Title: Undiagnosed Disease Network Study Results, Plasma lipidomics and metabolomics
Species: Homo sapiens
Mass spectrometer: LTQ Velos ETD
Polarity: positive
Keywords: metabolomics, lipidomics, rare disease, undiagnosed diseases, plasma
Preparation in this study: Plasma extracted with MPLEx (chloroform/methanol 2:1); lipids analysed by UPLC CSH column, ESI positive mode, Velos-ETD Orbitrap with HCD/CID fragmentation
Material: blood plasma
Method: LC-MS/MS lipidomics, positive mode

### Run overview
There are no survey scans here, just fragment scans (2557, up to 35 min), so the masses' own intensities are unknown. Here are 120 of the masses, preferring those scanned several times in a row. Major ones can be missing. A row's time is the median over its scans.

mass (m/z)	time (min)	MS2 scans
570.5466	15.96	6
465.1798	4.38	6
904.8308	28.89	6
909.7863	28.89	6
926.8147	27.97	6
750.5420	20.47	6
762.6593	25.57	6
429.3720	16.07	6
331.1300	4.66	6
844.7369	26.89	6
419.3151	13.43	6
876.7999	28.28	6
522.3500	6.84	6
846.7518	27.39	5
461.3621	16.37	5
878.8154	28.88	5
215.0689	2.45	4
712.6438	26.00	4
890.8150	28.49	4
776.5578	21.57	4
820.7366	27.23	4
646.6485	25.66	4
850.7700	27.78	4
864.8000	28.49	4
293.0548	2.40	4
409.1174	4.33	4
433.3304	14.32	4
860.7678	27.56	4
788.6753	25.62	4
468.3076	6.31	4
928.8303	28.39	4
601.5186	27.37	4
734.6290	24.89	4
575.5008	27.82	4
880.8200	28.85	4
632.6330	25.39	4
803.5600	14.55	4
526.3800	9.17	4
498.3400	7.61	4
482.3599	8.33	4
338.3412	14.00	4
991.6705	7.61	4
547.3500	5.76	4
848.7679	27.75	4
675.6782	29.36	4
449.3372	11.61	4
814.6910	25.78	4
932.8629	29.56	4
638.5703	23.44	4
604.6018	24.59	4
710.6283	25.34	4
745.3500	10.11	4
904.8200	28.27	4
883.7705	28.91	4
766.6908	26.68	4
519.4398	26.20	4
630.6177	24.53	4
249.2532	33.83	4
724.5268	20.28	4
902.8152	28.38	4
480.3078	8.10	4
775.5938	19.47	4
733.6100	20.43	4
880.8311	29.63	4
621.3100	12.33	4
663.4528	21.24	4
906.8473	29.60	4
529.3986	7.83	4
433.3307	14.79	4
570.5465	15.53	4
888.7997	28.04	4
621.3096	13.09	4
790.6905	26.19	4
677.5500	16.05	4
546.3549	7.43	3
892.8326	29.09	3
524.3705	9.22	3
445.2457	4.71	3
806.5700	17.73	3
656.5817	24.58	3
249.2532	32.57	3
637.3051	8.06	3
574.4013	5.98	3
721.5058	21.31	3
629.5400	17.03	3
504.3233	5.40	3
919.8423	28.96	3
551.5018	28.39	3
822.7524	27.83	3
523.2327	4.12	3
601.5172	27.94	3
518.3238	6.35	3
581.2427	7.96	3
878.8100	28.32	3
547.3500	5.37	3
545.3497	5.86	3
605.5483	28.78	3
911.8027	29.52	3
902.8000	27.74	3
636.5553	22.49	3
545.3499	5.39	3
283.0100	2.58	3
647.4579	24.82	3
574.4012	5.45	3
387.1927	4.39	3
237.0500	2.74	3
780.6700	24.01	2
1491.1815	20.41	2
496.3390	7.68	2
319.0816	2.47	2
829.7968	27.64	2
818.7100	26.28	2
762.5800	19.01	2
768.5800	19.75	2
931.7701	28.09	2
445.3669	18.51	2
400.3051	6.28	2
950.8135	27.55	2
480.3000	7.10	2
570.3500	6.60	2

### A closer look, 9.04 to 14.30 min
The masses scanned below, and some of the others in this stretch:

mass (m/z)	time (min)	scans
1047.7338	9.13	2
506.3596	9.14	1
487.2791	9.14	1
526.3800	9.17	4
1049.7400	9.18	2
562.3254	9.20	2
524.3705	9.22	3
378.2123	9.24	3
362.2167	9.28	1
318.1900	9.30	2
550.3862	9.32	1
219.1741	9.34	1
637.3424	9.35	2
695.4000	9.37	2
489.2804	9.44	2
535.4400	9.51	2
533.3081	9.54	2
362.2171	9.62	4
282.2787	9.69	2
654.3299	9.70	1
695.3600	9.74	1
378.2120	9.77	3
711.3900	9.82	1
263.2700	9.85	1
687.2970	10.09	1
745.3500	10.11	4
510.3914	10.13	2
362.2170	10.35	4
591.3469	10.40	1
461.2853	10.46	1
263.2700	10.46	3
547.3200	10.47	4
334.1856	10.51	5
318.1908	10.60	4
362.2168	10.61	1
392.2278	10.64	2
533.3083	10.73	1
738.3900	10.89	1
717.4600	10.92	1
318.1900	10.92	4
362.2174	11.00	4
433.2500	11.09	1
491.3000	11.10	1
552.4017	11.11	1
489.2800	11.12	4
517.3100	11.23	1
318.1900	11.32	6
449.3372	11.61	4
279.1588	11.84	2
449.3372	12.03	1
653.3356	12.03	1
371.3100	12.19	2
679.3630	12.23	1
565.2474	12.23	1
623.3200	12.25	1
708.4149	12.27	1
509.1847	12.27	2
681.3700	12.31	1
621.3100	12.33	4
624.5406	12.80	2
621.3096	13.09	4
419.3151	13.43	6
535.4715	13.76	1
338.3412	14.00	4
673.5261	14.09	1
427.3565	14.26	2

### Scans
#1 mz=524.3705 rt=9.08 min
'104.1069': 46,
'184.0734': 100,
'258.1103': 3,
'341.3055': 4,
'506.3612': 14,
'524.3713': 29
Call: Level 3: LPC 18:0 | C26H54NO7P | [M+H]+.
Assigned peaks: 524.3713: C26H55NO7P+ (precursor) | 506.3612: C26H53NO6P+ (loss of H2O) | 184.0734: C5H15NO4P+ | 104.1069: C5H14NO+

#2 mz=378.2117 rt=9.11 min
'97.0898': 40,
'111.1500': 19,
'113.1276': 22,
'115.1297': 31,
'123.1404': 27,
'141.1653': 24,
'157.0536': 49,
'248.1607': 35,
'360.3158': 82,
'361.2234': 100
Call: No annotation.

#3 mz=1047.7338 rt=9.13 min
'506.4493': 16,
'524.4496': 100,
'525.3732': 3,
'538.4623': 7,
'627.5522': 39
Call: Composition C52H109N2O14P2+; not identified further. A better scan would help confirm this. Some main peaks are unassigned, so the spectrum may be mixed.

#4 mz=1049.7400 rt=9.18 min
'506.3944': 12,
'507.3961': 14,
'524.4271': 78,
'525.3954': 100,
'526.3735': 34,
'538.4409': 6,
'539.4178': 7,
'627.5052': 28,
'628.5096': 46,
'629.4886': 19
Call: Ion formula probably C52H109N2O14P2+. The selected precursor is its M+2 isotope peak.

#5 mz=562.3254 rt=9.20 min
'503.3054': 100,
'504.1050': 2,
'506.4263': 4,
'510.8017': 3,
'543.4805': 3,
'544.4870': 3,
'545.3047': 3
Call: Comes out with scan 1, and the two masses fit one molecule, C26H54NO7P, as [M+H]+ there and [M+K]+ here. So this ion is probably C26H54KNO7P+.

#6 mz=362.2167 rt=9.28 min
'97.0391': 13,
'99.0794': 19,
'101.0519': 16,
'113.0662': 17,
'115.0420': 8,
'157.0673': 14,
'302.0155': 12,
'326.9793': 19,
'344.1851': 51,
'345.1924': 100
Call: Composition C17H32NO7+; not identified further. A better scan would help confirm this.

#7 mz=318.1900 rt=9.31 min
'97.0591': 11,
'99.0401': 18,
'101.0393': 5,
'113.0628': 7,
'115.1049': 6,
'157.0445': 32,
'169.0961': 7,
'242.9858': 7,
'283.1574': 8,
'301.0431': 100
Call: Composition C15H28NO6+; not identified further. A better scan would help confirm this. Some main peaks are unassigned, so the spectrum may be mixed.

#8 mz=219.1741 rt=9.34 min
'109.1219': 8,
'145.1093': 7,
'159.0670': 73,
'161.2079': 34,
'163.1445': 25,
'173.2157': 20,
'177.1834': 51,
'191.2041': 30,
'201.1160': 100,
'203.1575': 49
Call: Ion formula probably C15H23O+. A better scan would help confirm this. Some main peaks are unassigned, so the spectrum may be mixed.

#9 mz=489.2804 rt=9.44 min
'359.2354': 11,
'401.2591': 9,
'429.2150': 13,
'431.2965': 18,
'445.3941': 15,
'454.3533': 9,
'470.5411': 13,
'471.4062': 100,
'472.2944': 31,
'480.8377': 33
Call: Ion formula probably C26H42NaO7+. A better scan would help confirm this.

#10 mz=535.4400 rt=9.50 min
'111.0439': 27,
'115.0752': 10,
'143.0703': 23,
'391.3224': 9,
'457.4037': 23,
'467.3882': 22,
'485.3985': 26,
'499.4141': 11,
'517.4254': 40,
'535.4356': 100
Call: By mass alone: 143.0703 C7H11O3+, 115.0752 C6H11O2+, 111.0439 C6H7O2+.

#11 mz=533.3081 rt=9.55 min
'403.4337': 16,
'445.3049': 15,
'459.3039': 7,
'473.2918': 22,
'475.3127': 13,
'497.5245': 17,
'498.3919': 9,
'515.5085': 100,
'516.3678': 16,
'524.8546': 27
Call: Ion formula probably C28H46NaO8+.

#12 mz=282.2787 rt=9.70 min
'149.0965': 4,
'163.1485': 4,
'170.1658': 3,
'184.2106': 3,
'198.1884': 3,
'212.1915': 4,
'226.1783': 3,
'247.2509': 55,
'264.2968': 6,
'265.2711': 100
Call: Composition C18H36NO+; not identified further. A better scan would help confirm this. Some main peaks are unassigned, so the spectrum may be mixed.

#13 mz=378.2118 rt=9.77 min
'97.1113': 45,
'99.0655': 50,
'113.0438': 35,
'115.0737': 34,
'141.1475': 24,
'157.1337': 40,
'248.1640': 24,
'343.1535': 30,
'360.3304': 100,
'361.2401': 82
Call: Ion formula probably C17H32NO8+. A better scan would help confirm this.

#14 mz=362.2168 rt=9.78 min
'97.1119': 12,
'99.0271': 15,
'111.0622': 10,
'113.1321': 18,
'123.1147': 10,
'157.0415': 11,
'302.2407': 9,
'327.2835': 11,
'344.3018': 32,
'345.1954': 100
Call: Composition C17H32NO7+; not identified further. A better scan would help confirm this.

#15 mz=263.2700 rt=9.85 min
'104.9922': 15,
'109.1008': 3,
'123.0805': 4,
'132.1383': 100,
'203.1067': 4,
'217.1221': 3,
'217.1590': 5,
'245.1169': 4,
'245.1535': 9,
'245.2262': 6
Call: Ion formula probably C14H35N2O2+. Confidence 0.74.
Assigned peaks: 132.1383: C7H18NO+

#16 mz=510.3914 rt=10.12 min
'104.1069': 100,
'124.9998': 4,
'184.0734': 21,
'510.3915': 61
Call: Likely the lipid LPC O-18:0 (C26H56NO6P, [M+H]+). Confidence 0.75.
Assigned peaks: 510.3915: C26H57NO6P+ (precursor) | 184.0734: C5H15NO4P+ | 104.1069: C5H14NO+

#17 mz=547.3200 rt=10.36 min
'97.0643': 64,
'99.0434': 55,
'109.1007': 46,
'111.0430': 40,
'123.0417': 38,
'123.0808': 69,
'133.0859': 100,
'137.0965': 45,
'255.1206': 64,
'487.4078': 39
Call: By mass alone: 137.0965 C9H13O+, 133.0859 C6H13O3+, 123.0808 C8H11O+, 109.1007 C8H13+. Often a marker: 133.0859 (polyethylene glycol unit); isomers are possible.

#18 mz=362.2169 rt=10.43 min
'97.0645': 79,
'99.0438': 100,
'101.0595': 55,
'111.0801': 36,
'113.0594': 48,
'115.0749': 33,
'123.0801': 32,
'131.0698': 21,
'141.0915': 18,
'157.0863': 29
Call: Likely formula C17H28O7 ([M+NH4]+, ion C17H32NO7+). Confidence 0.80.
Assigned peaks: 157.0863: C8H13O3+ | 141.0915: C8H13O2+ | 131.0698: C6H11O3+ | 123.0801: C8H11O+ | 115.0749: C6H11O2+ | 113.0594: C6H9O2+ | 111.0801: C7H11O+ | 101.0595: C5H9O2+ | 99.0438: C5H7O2+ | 97.0645: C6H9O+

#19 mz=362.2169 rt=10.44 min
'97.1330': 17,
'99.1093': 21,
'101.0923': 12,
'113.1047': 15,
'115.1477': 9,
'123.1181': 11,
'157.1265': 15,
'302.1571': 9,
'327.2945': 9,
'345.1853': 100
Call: Composition C17H32NO7+; not identified further. A better scan would help confirm this.

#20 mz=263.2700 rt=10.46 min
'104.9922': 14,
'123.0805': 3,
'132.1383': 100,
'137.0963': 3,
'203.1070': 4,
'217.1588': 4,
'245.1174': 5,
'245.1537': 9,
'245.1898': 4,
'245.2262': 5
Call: Ion formula probably C14H35N2O2+. Confidence 0.74.
Assigned peaks: 132.1383: C7H18NO+

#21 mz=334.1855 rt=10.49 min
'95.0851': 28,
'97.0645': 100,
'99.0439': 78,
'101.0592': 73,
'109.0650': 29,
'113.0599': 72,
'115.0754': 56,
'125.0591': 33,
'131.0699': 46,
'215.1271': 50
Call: Ion formula probably C15H28NO7+. The call may need more than this one scan. Confidence 0.82.
Assigned peaks: 215.1271: C11H19O4+ | 131.0699: C6H11O3+ | 125.0591: C7H9O2+ | 115.0754: C6H11O2+ | 113.0599: C6H9O2+ | 109.0650: C7H9O+ | 101.0592: C5H9O2+ | 99.0439: C5H7O2+ | 97.0645: C6H9O+ | 95.0851: C7H11+

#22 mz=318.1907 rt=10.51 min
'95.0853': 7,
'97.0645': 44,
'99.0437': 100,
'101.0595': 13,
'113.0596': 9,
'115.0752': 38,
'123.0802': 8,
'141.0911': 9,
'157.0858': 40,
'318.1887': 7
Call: Likely formula C15H24O6 ([M+NH4]+, ion C15H28NO6+). Confidence 0.88.
Possible structures for C15H24O6 [M+NH4]+ (probability): CC=COC1C(C2COC(C)(C)O2)OC2OC(C)(C)OC21 (0.11) | not listed (0.89)
Assigned peaks: 318.1887: C15H28NO6+ (precursor) | 157.0858: C8H13O3+ | 141.0911: C8H13O2+ | 123.0802: C8H11O+ | 115.0752: C6H11O2+ | 113.0596: C6H9O2+ | 101.0595: C5H9O2+ | 99.0437: C5H7O2+ | 97.0645: C6H9O+ | 95.0853: C7H11+

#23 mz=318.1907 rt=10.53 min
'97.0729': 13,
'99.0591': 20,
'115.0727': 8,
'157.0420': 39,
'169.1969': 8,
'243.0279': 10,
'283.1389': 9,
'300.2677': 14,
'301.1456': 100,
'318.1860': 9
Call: Composition C15H28NO6+; not identified further. A better scan would help confirm this. Some main peaks are unassigned, so the spectrum may be mixed.

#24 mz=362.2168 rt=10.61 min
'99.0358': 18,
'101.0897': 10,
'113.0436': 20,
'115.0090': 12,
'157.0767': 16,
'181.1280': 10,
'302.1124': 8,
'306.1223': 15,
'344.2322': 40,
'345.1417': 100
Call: Composition C17H32NO7+; not identified further. A better scan would help confirm this.

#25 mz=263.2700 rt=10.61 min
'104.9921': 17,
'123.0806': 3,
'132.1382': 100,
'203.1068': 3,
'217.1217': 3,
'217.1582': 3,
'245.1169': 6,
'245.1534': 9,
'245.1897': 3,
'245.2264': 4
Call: Ion formula probably C14H35N2O2+. Confidence 0.74.
Assigned peaks: 132.1382: C7H18NO+

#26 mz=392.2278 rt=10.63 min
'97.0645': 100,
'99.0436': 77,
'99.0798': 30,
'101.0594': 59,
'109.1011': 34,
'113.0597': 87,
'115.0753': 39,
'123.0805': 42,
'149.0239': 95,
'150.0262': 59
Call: By mass alone: 123.0805 C8H11O+, 115.0753 C6H11O2+, 113.0597 C6H9O2+, 109.1011 C8H13+, 101.0594 C5H9O2+, 99.0436 C5H7O2+, 97.0645 C6H9O+.

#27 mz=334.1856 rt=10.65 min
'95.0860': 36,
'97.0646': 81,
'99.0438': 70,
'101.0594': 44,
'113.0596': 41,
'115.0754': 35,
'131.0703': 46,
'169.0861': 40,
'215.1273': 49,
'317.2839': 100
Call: Ion formula probably C15H28NO7+. The call may need more than this one scan. Confidence 0.82.
Assigned peaks: 215.1273: C11H19O4+ | 169.0861: C9H13O3+ | 131.0703: C6H11O3+ | 115.0754: C6H11O2+ | 113.0596: C6H9O2+ | 101.0594: C5H9O2+ | 99.0438: C5H7O2+ | 97.0646: C6H9O+ | 95.0860: C7H11+

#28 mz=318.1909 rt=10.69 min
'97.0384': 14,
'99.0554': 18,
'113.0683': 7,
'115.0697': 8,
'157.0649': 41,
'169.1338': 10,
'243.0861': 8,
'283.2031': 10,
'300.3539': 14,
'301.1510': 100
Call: Composition C15H28NO6+; not identified further. A better scan would help confirm this.

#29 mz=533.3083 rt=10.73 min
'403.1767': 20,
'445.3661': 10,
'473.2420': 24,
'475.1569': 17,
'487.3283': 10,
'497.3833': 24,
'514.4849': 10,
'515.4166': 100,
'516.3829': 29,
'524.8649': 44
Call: Ion formula probably C30H45O8+. A better scan would help confirm this.

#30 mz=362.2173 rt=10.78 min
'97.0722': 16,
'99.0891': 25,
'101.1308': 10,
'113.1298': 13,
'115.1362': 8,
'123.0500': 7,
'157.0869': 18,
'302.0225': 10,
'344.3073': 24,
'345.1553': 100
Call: Composition C17H32NO7+; not identified further. A better scan would help confirm this.

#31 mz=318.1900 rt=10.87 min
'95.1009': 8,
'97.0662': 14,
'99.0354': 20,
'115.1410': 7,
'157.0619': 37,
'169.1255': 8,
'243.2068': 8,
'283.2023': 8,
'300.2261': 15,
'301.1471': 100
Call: Composition C15H28NO6+; not identified further. A better scan would help confirm this. Some main peaks are unassigned, so the spectrum may be mixed.

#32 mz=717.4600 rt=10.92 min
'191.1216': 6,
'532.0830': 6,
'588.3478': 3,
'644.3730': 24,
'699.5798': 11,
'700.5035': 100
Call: Ion formula probably C42H61N4O6+. A better scan would help confirm this. Some main peaks are unassigned, so the spectrum may be mixed.

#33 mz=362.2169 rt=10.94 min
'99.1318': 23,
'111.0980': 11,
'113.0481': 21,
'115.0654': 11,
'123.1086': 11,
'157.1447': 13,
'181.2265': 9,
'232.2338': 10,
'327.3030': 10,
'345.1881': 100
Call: Composition C17H32NO7+; not identified further. A better scan would help confirm this.

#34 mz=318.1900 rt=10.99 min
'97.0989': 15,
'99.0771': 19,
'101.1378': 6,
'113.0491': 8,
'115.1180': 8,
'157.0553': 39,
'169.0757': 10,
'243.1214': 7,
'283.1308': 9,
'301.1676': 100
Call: Ion formula probably C15H28NO6+. A better scan would help confirm this.

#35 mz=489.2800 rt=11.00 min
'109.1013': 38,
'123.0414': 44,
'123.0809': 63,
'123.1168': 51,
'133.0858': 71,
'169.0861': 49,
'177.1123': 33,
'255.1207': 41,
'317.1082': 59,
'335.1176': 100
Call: By mass alone: 169.0861 C9H13O3+, 133.0858 C6H13O3+, 123.1168 C9H15+, 123.0809 C8H11O+, 109.1013 C8H13+. Often a marker: 133.0858 (polyethylene glycol unit); isomers are possible.

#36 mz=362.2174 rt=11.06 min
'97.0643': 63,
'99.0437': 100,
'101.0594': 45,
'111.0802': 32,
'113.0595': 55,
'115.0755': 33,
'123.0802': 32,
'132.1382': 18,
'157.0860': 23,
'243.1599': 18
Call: Likely formula C17H28O7 ([M+NH4]+, ion C17H32NO7+). Confidence 0.79.
Assigned peaks: 243.1599: C13H23O4+ | 157.0860: C8H13O3+ | 123.0802: C8H11O+ | 115.0755: C6H11O2+ | 113.0595: C6H9O2+ | 111.0802: C7H11O+ | 101.0594: C5H9O2+ | 99.0437: C5H7O2+ | 97.0643: C6H9O+

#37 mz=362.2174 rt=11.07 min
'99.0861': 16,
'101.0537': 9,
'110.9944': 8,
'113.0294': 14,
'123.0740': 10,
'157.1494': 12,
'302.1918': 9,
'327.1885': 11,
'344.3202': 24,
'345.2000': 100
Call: Composition C17H32NO7+; not identified further. A better scan would help confirm this.

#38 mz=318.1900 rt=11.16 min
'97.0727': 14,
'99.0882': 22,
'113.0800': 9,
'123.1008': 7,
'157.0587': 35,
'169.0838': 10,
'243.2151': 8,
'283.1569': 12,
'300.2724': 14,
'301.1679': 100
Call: Ion formula probably C15H28NO6+. A better scan would help confirm this.

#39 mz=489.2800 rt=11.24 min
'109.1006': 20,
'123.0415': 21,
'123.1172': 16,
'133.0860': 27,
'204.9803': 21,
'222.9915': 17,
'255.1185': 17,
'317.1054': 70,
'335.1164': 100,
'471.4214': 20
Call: By mass alone: 133.0860 C6H13O3+, 123.1172 C9H15+, 109.1006 C8H13+. Often a marker: 133.0860 (polyethylene glycol unit); isomers are possible.

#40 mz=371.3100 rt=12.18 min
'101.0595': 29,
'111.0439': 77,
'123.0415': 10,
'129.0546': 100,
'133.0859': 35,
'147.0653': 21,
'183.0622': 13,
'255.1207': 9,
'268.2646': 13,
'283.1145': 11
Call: By mass alone: 147.0653 C6H11O4+, 133.0859 C6H13O3+, 129.0546 C6H9O3+, 111.0439 C6H7O2+, 101.0595 C5H9O2+. Often a marker: 133.0859 (polyethylene glycol unit); isomers are possible.

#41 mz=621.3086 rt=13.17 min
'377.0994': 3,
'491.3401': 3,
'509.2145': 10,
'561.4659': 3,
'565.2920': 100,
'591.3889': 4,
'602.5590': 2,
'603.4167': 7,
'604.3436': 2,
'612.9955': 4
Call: Composition C33H51O7P2+; not identified further. A better scan would help confirm this.

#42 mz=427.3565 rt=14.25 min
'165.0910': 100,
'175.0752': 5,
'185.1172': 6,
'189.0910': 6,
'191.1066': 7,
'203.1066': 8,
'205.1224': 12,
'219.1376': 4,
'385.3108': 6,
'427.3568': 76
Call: Tentative formulas, best first: C29H47O2+, score 0.85. If C29H47O2+: fragments: 385.3108 C26H41O2+, 219.1376 C14H19O2+, 205.1224 C13H17O2+, 203.1066 C13H15O2+, 191.1066 C12H15O2+, 189.0910 C12H13O2+, 175.0752 C11H11O2+, 165.0910 C10H13O2+.

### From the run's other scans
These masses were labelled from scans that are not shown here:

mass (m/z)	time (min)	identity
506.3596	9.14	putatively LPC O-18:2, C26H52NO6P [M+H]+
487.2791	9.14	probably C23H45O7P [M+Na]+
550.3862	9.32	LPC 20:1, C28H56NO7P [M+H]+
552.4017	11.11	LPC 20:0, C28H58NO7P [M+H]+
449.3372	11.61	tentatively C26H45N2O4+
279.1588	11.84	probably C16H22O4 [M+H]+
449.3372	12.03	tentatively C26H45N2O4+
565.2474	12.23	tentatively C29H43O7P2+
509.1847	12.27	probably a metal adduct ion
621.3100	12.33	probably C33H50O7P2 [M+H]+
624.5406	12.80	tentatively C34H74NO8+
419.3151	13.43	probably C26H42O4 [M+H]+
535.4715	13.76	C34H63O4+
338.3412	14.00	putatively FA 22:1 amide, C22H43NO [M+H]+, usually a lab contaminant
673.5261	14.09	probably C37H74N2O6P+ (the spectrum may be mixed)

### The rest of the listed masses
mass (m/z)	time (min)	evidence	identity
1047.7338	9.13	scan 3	probably C52H109N2O14P2+ (the spectrum may be mixed)
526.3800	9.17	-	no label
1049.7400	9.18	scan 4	perhaps an isotope peak of C52H109N2O14P2+
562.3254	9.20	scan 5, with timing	probably [M+K]+ of the molecule that gives 524.3705 (LPC 18:0)
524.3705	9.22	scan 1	LPC 18:0, C26H54NO7P [M+H]+
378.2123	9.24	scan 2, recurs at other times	no label (perhaps background, or a peak's tail)
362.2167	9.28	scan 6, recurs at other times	probably C17H32NO7+ (perhaps background, or a peak's tail)
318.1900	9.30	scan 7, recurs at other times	probably C15H28NO6+ (the spectrum may be mixed) (perhaps background, or a peak's tail)
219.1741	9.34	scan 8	tentatively C15H23O+ (the spectrum may be mixed)
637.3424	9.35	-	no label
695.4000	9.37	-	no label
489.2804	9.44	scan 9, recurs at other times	tentatively C26H42NaO7+ (perhaps background, or a peak's tail)
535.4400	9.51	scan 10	no label
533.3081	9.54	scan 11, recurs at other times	tentatively C28H46NaO8+ (perhaps background, or a peak's tail)
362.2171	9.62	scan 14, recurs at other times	probably C17H32NO7+ (perhaps background, or a peak's tail)
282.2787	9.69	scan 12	probably C18H36NO+ (the spectrum may be mixed)
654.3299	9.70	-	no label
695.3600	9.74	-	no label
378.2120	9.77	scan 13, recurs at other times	tentatively C17H32NO8+ (perhaps background, or a peak's tail)
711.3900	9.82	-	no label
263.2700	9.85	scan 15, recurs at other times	tentatively C14H35N2O2+ (perhaps background, or a peak's tail)
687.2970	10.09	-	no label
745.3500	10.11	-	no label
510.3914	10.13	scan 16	likely LPC O-18:0, C26H56NO6P [M+H]+
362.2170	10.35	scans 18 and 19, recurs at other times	probably C17H28O7 [M+NH4]+ (perhaps background, or a peak's tail)
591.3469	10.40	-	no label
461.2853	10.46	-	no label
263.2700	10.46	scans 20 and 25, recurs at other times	tentatively C14H35N2O2+ (perhaps background, or a peak's tail)
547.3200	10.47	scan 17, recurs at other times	no label (perhaps background, or a peak's tail)
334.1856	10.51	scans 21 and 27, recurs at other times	tentatively C15H28NO7+ (perhaps background, or a peak's tail)
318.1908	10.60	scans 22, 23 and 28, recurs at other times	probably C15H24O6 [M+NH4]+ (perhaps background, or a peak's tail)
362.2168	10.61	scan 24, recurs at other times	probably C17H32NO7+ (perhaps background, or a peak's tail)
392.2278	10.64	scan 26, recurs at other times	no label (perhaps background, or a peak's tail)
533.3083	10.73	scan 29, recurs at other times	tentatively C30H45O8+ (perhaps background, or a peak's tail)
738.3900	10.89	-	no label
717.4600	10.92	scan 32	tentatively C42H61N4O6+ (the spectrum may be mixed)
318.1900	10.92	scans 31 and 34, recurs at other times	probably C15H28NO6+ (the spectrum may be mixed) (perhaps background, or a peak's tail)
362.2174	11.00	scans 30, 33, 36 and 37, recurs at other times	probably C17H28O7 [M+NH4]+ (perhaps background, or a peak's tail)
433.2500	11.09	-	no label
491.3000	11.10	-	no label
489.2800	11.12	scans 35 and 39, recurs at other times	no label (perhaps background, or a peak's tail)
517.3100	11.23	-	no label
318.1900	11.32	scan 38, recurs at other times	tentatively C15H28NO6+ (perhaps background, or a peak's tail)
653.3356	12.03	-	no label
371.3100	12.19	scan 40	no label
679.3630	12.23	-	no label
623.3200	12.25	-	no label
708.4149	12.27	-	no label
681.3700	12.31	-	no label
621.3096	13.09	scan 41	probably C33H51O7P2+
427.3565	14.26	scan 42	no label

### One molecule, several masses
- At 9.22 min, 2 masses probably come from one molecule, LPC 18:0 (C26H54NO7P): 524.3705 [M+H]+ and 562.3254 [M+K]+.